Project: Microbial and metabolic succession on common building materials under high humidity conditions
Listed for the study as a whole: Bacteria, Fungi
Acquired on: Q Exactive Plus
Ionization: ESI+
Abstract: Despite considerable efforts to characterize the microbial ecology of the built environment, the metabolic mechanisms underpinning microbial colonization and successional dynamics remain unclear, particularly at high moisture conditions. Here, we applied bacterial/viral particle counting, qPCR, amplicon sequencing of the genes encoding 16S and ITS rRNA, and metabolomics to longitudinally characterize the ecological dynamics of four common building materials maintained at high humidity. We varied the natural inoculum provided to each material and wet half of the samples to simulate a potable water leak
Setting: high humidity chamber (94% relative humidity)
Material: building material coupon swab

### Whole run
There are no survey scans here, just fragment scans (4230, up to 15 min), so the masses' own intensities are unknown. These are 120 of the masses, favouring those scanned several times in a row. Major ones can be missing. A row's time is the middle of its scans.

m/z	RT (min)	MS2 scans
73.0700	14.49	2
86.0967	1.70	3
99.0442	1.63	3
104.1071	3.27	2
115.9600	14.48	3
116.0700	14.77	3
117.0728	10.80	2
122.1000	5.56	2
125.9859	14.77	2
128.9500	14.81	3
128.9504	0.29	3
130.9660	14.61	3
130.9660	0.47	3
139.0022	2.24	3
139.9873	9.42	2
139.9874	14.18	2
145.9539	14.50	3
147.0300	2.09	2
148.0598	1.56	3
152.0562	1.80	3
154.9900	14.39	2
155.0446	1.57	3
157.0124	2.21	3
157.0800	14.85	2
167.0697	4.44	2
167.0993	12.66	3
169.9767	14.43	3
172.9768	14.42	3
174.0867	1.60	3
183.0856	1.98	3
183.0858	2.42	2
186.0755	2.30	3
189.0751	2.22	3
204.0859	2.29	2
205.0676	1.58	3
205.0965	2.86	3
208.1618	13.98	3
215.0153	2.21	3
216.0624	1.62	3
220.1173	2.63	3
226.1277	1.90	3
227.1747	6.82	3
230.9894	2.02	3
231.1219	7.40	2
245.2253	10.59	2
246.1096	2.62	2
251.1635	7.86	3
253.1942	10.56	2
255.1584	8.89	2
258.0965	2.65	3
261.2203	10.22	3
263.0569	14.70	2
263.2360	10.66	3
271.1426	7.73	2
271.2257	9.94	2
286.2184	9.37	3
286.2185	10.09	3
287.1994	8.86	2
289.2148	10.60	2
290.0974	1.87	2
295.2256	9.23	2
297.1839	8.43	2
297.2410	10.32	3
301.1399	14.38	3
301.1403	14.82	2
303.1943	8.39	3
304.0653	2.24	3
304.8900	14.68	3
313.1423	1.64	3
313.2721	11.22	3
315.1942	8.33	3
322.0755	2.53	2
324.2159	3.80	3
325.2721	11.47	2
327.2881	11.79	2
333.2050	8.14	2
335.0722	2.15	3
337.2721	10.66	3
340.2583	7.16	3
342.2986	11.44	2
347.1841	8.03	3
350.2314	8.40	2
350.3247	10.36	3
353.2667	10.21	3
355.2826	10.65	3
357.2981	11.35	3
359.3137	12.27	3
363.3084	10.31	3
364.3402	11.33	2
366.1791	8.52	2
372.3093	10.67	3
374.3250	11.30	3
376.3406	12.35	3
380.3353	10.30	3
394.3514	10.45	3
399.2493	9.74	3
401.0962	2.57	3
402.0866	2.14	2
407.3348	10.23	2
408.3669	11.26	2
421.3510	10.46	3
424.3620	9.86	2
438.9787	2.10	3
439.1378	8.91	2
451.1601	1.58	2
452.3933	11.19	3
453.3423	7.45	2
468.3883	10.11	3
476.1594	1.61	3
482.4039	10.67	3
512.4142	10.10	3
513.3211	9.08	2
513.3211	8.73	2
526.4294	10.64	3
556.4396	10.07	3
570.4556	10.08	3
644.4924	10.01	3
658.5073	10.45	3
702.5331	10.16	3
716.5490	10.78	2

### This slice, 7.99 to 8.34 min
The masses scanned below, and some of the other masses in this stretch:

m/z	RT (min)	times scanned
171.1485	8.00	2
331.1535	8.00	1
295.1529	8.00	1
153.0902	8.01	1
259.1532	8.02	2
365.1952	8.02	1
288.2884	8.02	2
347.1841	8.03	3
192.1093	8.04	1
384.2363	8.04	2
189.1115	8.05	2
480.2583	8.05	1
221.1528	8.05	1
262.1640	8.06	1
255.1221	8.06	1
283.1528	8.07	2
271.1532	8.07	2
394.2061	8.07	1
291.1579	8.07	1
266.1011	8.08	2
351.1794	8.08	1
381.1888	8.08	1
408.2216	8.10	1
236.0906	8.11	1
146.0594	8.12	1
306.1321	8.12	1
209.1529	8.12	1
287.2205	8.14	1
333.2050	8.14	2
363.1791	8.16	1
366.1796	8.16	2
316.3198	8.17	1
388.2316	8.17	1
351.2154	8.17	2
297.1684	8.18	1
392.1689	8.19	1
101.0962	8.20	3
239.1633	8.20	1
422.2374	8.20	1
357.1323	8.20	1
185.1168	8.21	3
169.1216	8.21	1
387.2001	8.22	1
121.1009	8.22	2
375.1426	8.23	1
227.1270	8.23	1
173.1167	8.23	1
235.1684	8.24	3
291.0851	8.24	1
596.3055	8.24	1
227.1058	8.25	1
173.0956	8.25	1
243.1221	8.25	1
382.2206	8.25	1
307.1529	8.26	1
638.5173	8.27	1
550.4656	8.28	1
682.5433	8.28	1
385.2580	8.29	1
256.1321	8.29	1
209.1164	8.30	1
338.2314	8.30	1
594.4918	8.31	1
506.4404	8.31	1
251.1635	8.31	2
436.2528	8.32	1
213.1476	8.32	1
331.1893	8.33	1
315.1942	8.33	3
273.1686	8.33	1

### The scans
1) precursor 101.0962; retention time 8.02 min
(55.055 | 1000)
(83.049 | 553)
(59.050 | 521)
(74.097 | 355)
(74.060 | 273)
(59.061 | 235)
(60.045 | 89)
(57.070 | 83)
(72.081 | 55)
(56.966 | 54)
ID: Neutral losses: C3H6 to 59.050, C2H6O to 55.055. Ion C6H13O+, likely [M+H]+ of C6H12O; structure open.
Candidates for C6H12O [M+H]+, with the chance of each:
- Methyl isobutyl ketone, CC(=O)CC(C)C 0.46
- something else 0.54

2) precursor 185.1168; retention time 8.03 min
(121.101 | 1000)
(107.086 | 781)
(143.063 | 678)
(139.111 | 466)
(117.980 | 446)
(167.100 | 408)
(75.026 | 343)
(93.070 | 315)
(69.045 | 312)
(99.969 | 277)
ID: Neutral losses: CH2O2 to 139.111, CH2O2 + H2O to 121.101. Assigned product ions: 121.101 C9H13+, 107.086 C8H11+. Ion C10H17O3+, likely [M+H]+ of C10H16O3; structure open.

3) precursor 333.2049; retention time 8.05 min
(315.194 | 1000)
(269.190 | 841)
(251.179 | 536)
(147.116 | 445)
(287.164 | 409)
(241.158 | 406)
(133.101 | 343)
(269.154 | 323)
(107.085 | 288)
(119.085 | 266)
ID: Neutral losses: C2H6O to 287.164, CH2O2 + H2O to 269.190. Ion C20H29O4+, likely [M+H]+ of C20H28O4; structure open.

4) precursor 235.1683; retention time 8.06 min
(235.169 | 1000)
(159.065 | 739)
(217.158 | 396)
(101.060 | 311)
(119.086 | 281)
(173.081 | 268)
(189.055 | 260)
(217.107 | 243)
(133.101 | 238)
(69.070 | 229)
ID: Neutral losses: H2O to 217.158. Fragments: 217.158 C15H21O+, 133.101 C10H13+, 119.086 C9H11+, 101.060 C5H9O2+, 69.070 C5H9+. Ion C15H23O2+, likely [M+H]+ of C15H22O2; structure open.

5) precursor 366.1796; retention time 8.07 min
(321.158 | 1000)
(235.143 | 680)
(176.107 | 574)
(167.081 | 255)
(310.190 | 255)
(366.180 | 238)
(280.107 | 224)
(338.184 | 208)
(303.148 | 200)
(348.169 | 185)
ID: Assigned ions: 235.143 C13H19N2O2+, 176.107 C11H14NO+. Putatively Brevianamide A (C21H23N3O3, [M+H]+): C1C23NC(=O)C4(CCCN4C2=O)CC3C(C)(C)C12Nc1ccccc1C2=O

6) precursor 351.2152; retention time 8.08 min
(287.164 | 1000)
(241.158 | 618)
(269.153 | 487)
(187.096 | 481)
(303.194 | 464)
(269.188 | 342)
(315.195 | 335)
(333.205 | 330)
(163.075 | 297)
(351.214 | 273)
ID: Ion C20H31O5+, likely [M+H]+ of C20H30O5; structure open.

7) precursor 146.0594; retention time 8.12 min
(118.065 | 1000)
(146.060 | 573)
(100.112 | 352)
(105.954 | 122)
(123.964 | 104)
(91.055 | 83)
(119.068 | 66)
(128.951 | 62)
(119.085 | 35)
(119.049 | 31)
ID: The ion is C9H8NO+. Likely class: Indoles and derivatives.

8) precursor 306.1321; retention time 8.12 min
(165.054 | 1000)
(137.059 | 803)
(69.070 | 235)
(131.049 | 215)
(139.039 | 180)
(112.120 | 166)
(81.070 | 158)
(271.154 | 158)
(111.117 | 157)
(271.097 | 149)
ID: Assigned ions: 165.054 C9H9O3+, 137.059 C8H9O2+, 131.049 C9H7O+, 69.070 C5H9+. Ion C16H20NO5+, likely [M+NH4]+ of C16H16O5; structure open.
Candidates for C16H16O5 [M+NH4]+, with the chance of each:
- COc1ccc(C2COc3cc(O)c(O)cc3C2)cc1O (in silico) 0.10
- something else 0.90

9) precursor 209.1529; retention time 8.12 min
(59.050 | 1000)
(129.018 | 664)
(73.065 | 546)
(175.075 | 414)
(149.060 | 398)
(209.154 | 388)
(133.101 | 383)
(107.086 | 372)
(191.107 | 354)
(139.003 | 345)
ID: The ion is C13H21O2+.

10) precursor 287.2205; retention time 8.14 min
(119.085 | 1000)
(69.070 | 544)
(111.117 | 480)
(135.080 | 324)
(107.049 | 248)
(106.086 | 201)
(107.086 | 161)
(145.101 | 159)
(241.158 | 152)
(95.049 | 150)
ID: Assigned product ions: 119.085 C9H11+, 111.117 C8H15+, 69.070 C5H9+. Ion C16H31O4+, likely [M+H]+ of C16H30O4; structure open.

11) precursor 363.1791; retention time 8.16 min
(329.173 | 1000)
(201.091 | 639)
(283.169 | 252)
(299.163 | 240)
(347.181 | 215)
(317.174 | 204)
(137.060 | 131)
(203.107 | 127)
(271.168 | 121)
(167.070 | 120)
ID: Neutral losses: CH2O2 to 317.174, CH2O2 + H2O to 299.163. Fragments: 299.163 C19H23O3+, 283.169 C19H23O2+, 201.091 C13H13O2+. Ion C20H27O6+, likely [M+H]+ of C20H26O6; structure open.

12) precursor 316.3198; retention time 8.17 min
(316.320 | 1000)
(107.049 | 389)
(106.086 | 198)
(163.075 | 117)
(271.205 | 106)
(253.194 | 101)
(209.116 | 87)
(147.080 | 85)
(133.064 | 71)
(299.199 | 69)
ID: The ion is C19H42NO2+. This scan alone may not settle the call.

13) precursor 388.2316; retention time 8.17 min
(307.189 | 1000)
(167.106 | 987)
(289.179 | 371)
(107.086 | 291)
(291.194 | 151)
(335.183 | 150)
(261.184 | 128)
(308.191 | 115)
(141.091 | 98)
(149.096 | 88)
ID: Fragments: 307.189 C18H27O4+, 291.194 C18H27O3+, 289.179 C18H25O3+, 261.184 C17H25O2+, 167.106 C10H15O2+, 107.086 C8H11+. Ion C19H34NO7+, likely [M+NH4]+ of C19H30O7; structure open.

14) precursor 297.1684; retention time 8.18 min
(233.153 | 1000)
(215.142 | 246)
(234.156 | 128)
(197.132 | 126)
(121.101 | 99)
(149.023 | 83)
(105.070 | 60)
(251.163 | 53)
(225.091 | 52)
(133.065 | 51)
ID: Ion C16H25O5+, likely [M+H]+ of C16H24O5; structure open.

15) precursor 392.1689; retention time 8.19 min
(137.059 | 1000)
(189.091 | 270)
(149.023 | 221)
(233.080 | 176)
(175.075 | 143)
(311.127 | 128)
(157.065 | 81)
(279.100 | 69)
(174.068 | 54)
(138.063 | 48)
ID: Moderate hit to Nortrachelogenin, COc1cc(CC2COC(=O)C2(O)Cc2ccc(O)c(OC)c2)ccc1O; C20H22O7 as [M+NH4]+. The formula is firmer than the structure. Compound class: Lignans, neolignans and related compounds / Furanoid lignans.

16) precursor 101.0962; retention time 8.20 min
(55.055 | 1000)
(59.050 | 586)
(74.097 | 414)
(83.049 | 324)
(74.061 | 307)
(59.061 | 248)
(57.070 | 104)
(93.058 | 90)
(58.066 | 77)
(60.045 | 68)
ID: Neutral losses: C3H6 to 59.050, C2H6O to 55.055. Ion C6H13O+, likely [M+H]+ of C6H12O; structure open.
Candidates for C6H12O [M+H]+, with the chance of each:
- Methyl isobutyl ketone, CC(=O)CC(C)C 0.46
- something else 0.54

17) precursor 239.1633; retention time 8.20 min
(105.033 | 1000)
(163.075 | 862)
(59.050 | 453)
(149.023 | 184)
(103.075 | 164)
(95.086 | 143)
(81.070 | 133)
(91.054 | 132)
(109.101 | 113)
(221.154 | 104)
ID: Ion C14H23O3+, likely [M+H]+ of C14H22O3; structure open.

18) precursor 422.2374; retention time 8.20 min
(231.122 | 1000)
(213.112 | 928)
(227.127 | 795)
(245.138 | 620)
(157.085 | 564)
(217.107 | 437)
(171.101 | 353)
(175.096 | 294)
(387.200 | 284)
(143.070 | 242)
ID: Best ion formula, uncertain: C19H36NO9+.

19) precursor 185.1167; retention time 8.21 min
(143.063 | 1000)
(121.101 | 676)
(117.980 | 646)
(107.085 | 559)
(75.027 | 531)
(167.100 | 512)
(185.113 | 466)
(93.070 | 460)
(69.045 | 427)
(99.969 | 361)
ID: Neutral losses: CH2O2 + H2O to 121.101. Assigned ions: 121.101 C9H13+, 107.085 C8H11+, 93.070 C7H9+. Ion C10H17O3+, likely [M+H]+ of C10H16O3; structure open.

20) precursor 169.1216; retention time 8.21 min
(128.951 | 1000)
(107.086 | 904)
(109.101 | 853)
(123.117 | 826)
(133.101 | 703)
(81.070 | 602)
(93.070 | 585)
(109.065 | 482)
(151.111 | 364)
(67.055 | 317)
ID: Neutral losses: H2O to 151.111, 2 H2O to 133.101, CH2O2 to 123.117, C2H4O2 to 109.101. The ion is C10H17O2+.

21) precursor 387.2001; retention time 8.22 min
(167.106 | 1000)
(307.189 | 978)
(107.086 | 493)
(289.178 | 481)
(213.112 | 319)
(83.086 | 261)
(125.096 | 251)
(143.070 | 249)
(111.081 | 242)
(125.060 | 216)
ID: Peaks explained: 307.189 C18H27O4+, 167.106 C10H15O2+, 107.086 C8H11+. Ion C19H31O8+, likely [M+H]+ of C19H30O8; structure open.

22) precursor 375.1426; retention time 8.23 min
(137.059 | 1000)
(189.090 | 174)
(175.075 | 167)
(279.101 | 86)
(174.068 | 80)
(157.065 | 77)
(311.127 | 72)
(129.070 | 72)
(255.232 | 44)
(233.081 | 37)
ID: Comes out with scan 15, and the two masses fit one molecule, C20H22O7, as [M+NH4]+ there and [M+H]+ here. Level 3: C20H22O7 | [M+H]+ | Nortrachelogenin or isomer | COc1cc(CC2COC(=O)C2(O)Cc2ccc(O)c(OC)c2)ccc1O. Compound class: Lignans, neolignans and related compounds > Furanoid lignans.

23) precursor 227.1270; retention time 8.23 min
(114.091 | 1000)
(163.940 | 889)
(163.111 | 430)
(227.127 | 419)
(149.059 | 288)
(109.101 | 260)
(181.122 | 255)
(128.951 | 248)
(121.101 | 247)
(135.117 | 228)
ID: Neutral losses: CH2O2 to 181.122, CH2O2 + H2O to 163.111. Best ion formula, uncertain: C12H19O4+.

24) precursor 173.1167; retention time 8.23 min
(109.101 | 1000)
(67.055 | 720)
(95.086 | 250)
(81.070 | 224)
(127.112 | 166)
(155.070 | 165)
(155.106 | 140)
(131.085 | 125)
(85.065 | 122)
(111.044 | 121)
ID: Fragment formulas: 155.106 C9H15O2+, 127.112 C8H15O+, 109.101 C8H13+, 95.086 C7H11+, 81.070 C6H9+, 67.055 C5H7+. Level 3: related to FA 9:2, with +H2O (+18.0106 Da). That gives C9H17O3+. Treat the relationship as a lead only.

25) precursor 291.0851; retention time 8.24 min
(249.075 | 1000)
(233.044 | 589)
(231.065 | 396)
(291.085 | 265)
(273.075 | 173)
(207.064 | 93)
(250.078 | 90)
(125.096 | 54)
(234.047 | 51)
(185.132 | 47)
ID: Level 2: Fonsecin | C15H14O6 | [M+H]+ | c12c(cc3cc(O)cc(OC)c3c1O)OC(C)(O)CC2=O

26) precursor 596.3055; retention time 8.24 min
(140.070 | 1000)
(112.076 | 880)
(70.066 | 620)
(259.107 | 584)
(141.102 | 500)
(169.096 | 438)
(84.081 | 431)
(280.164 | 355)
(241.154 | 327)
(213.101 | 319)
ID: Peaks explained: 259.107 C14H15N2O3+, 169.096 C8H13N2O2+, 141.102 C7H13N2O+, 140.070 C7H10NO2+, 112.076 C6H10NO+, 70.066 C4H8N+. Likely CC1NC(=O)C(NC(=O)c2ccccc2)C(C)OC(=O)C2CCCCN2C(=O)C2CCCCN2C(=O)C2CCCN2C1=O or a close isomer (C31H41N5O7, [M+H]+). Likely class: Peptidomimetics.

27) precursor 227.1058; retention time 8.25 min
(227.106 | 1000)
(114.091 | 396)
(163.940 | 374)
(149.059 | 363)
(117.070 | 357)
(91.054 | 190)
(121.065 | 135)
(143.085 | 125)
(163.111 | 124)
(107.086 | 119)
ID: Neutral losses: C6H6 to 149.059. Ion C15H15O2+, likely [M+H]+ of C15H14O2; structure open.
Candidates for C15H14O2 [M+H]+, with the chance of each:
- Pinosylvin methyl ether, COc1cc(O)cc(C=Cc2ccccc2)c1 0.52
- something else 0.48

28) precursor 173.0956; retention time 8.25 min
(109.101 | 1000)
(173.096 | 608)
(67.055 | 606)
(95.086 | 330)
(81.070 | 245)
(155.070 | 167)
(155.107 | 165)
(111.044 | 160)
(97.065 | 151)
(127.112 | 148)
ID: The ion is C12H13O+.

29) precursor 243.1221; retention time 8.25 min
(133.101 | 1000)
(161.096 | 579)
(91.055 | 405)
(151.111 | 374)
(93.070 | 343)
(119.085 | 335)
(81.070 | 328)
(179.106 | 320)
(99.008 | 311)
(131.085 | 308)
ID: Ion C12H19O5+, likely [M+H]+ of C12H18O5; structure open.

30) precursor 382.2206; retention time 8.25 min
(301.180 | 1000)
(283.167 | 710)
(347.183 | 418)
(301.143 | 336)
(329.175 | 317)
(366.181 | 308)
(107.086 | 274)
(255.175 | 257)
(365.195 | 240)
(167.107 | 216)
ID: Fragment formulas: 329.175 C20H25O4+, 301.180 C19H25O3+, 301.143 C18H21O4+, 107.086 C8H11+. Ion C20H32NO6+, likely [M+NH4]+ of C20H28O6; structure open.

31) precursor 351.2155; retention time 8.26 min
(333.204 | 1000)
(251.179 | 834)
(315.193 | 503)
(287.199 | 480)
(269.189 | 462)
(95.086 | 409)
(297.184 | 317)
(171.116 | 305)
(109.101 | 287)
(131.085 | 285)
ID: Neutral losses: 3 H2O to 297.184. Ion C20H31O5+, likely [M+H]+ of C20H30O5; structure open.
Candidates for C20H30O5 [M+H]+, with the chance of each:
- CC1C(=O)C23CC(O)C4C(C)(C(=O)O)CCCC4(C)C2(O)CCC1C3 0.06
- C=C1C(O)C23CC1(O)CCC2C1(C)CCCC(C)(C(=O)O)C1CC3O 0.04
- CC1C2=CC(=O)OC2(O)CC2C1C(O)CC1C(C)(CO)CCCC21C 0.03
- C=C1C2CC3(CCC4C(C)(C(=O)O)CCCC4(C)C3C(O)C2O)C1O 0.03
- something else 0.84

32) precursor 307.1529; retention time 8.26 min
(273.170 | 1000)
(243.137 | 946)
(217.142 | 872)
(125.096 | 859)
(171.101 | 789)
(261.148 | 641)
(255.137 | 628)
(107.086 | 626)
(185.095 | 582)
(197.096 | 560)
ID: Neutral losses: CH2O2 to 261.148, CH2O2 + H2O to 243.137. Peaks explained: 261.148 C16H21O3+, 243.137 C16H19O2+, 185.095 C13H13O+, 171.101 C9H15O3+, 125.096 C8H13O+, 107.086 C8H11+. The ion is C17H23O5+.

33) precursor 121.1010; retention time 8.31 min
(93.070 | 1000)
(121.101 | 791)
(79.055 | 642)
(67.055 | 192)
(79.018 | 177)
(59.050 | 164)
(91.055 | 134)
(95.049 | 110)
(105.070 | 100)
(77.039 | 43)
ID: The ion is C9H13+.

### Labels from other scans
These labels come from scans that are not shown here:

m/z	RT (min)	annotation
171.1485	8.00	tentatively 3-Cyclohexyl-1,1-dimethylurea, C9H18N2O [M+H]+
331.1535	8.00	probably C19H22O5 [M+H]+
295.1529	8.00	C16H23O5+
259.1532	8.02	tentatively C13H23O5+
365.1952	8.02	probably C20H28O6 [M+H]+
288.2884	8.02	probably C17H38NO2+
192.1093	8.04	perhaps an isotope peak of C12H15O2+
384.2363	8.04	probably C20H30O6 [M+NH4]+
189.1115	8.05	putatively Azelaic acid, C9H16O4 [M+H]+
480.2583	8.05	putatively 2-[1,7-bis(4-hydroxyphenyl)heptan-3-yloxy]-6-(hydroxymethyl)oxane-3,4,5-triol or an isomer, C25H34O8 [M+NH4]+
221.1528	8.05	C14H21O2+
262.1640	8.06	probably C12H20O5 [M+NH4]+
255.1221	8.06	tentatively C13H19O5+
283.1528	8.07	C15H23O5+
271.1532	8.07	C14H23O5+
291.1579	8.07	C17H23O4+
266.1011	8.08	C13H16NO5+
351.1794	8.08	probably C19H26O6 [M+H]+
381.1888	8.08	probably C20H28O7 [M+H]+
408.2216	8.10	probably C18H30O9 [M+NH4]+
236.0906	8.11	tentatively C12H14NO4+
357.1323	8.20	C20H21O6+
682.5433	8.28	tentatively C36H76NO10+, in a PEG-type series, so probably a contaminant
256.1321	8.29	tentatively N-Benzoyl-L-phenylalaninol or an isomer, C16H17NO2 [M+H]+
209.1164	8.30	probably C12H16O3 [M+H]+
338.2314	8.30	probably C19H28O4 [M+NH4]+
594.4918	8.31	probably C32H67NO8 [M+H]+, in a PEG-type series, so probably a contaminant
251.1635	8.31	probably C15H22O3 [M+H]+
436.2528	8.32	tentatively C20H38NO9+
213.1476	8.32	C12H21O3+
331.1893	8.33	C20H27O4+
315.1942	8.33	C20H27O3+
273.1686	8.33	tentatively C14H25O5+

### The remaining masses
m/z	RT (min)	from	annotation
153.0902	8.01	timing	probably [M+H-2H2O]+ of the molecule that gives 189.1115 (putatively Azelaic acid)
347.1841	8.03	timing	probably [M+H-H2O]+ of the molecule that gives 365.1952 (C20H28O6)
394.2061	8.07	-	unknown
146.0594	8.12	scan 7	C9H8NO+
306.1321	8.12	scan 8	probably C16H16O5 [M+NH4]+
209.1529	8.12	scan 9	C13H21O2+
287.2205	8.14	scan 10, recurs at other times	probably C16H30O4 [M+H]+ (perhaps background, or a peak's tail)
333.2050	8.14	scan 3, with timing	probably [M+H-H2O]+ of the molecule that gives 351.2154 (C20H30O5)
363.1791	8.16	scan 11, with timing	probably [M+H-H2O]+ of the molecule that gives 381.1888 (C20H28O7)
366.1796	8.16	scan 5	putatively Brevianamide A, C21H23N3O3 [M+H]+
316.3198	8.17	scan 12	probably C19H42NO2+
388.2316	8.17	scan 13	probably C19H30O7 [M+NH4]+
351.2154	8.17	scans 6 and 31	probably C20H30O5 [M+H]+
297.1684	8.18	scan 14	probably C16H24O5 [M+H]+
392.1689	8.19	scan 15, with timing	probably [M+NH4]+ of the molecule that gives 375.1426 (tentatively Nortrachelogenin or an isomer)
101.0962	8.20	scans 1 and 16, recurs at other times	probably C6H12O [M+H]+ (perhaps background, or a peak's tail)
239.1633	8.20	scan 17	probably C14H22O3 [M+H]+
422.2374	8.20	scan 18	tentatively C19H36NO9+
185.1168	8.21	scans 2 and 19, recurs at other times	probably C10H16O3 [M+H]+ (perhaps background, or a peak's tail)
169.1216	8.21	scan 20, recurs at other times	C10H17O2+ (perhaps background, or a peak's tail)
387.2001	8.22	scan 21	probably C19H30O8 [M+H]+
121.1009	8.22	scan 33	C9H13+
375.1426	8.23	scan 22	tentatively Nortrachelogenin or an isomer, C20H22O7 [M+H]+
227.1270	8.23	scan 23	tentatively C12H19O4+
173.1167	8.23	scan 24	C9H17O3+
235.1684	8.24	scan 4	probably C15H22O2 [M+H]+
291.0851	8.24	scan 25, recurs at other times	putatively Fonsecin, C15H14O6 [M+H]+ (perhaps background, or a peak's tail)
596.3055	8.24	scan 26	likely CC1NC(=O)C(NC(=O)c2ccccc2)C(C)OC(=O)C2CCCCN2C(=O)C2CCCCN2C(=O)C2CCCN2C1=O or an isomer, C31H41N5O7 [M+H]+
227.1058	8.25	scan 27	probably C15H14O2 [M+H]+
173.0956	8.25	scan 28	probably C12H13O+
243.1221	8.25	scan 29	probably C12H18O5 [M+H]+
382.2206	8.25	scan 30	probably C20H28O6 [M+NH4]+
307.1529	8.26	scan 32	C17H23O5+
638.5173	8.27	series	probably an ethoxylated polymer, one of a series 44.026 Da apart in neutral mass
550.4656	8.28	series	probably an ethoxylated polymer, one of a series 44.026 Da apart in neutral mass
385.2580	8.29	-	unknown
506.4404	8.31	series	probably an ethoxylated polymer, one of a series 44.026 Da apart in neutral mass

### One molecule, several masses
- At 8.02 min, 2 masses probably come from one molecule, C20H28O6: 365.1952 [M+H]+ and 347.1841 [M+H-H2O]+.
- At 8.05 min, 2 masses probably come from one molecule, putatively Azelaic acid (C9H16O4): 189.1115 [M+H]+ and 153.0902 [M+H-2H2O]+.
- At 8.08 min, 2 masses probably come from one molecule, C20H28O7: 381.1888 [M+H]+ and 363.1791 [M+H-H2O]+.
- At 8.17 min, 2 masses probably come from one molecule, C20H30O5: 351.2154 [M+H]+ and 333.2050 [M+H-H2O]+.
- At 8.23 min, 2 masses probably come from one molecule, tentatively Nortrachelogenin or an isomer (C20H22O7): 375.1426 [M+H]+ and 392.1689 [M+NH4]+.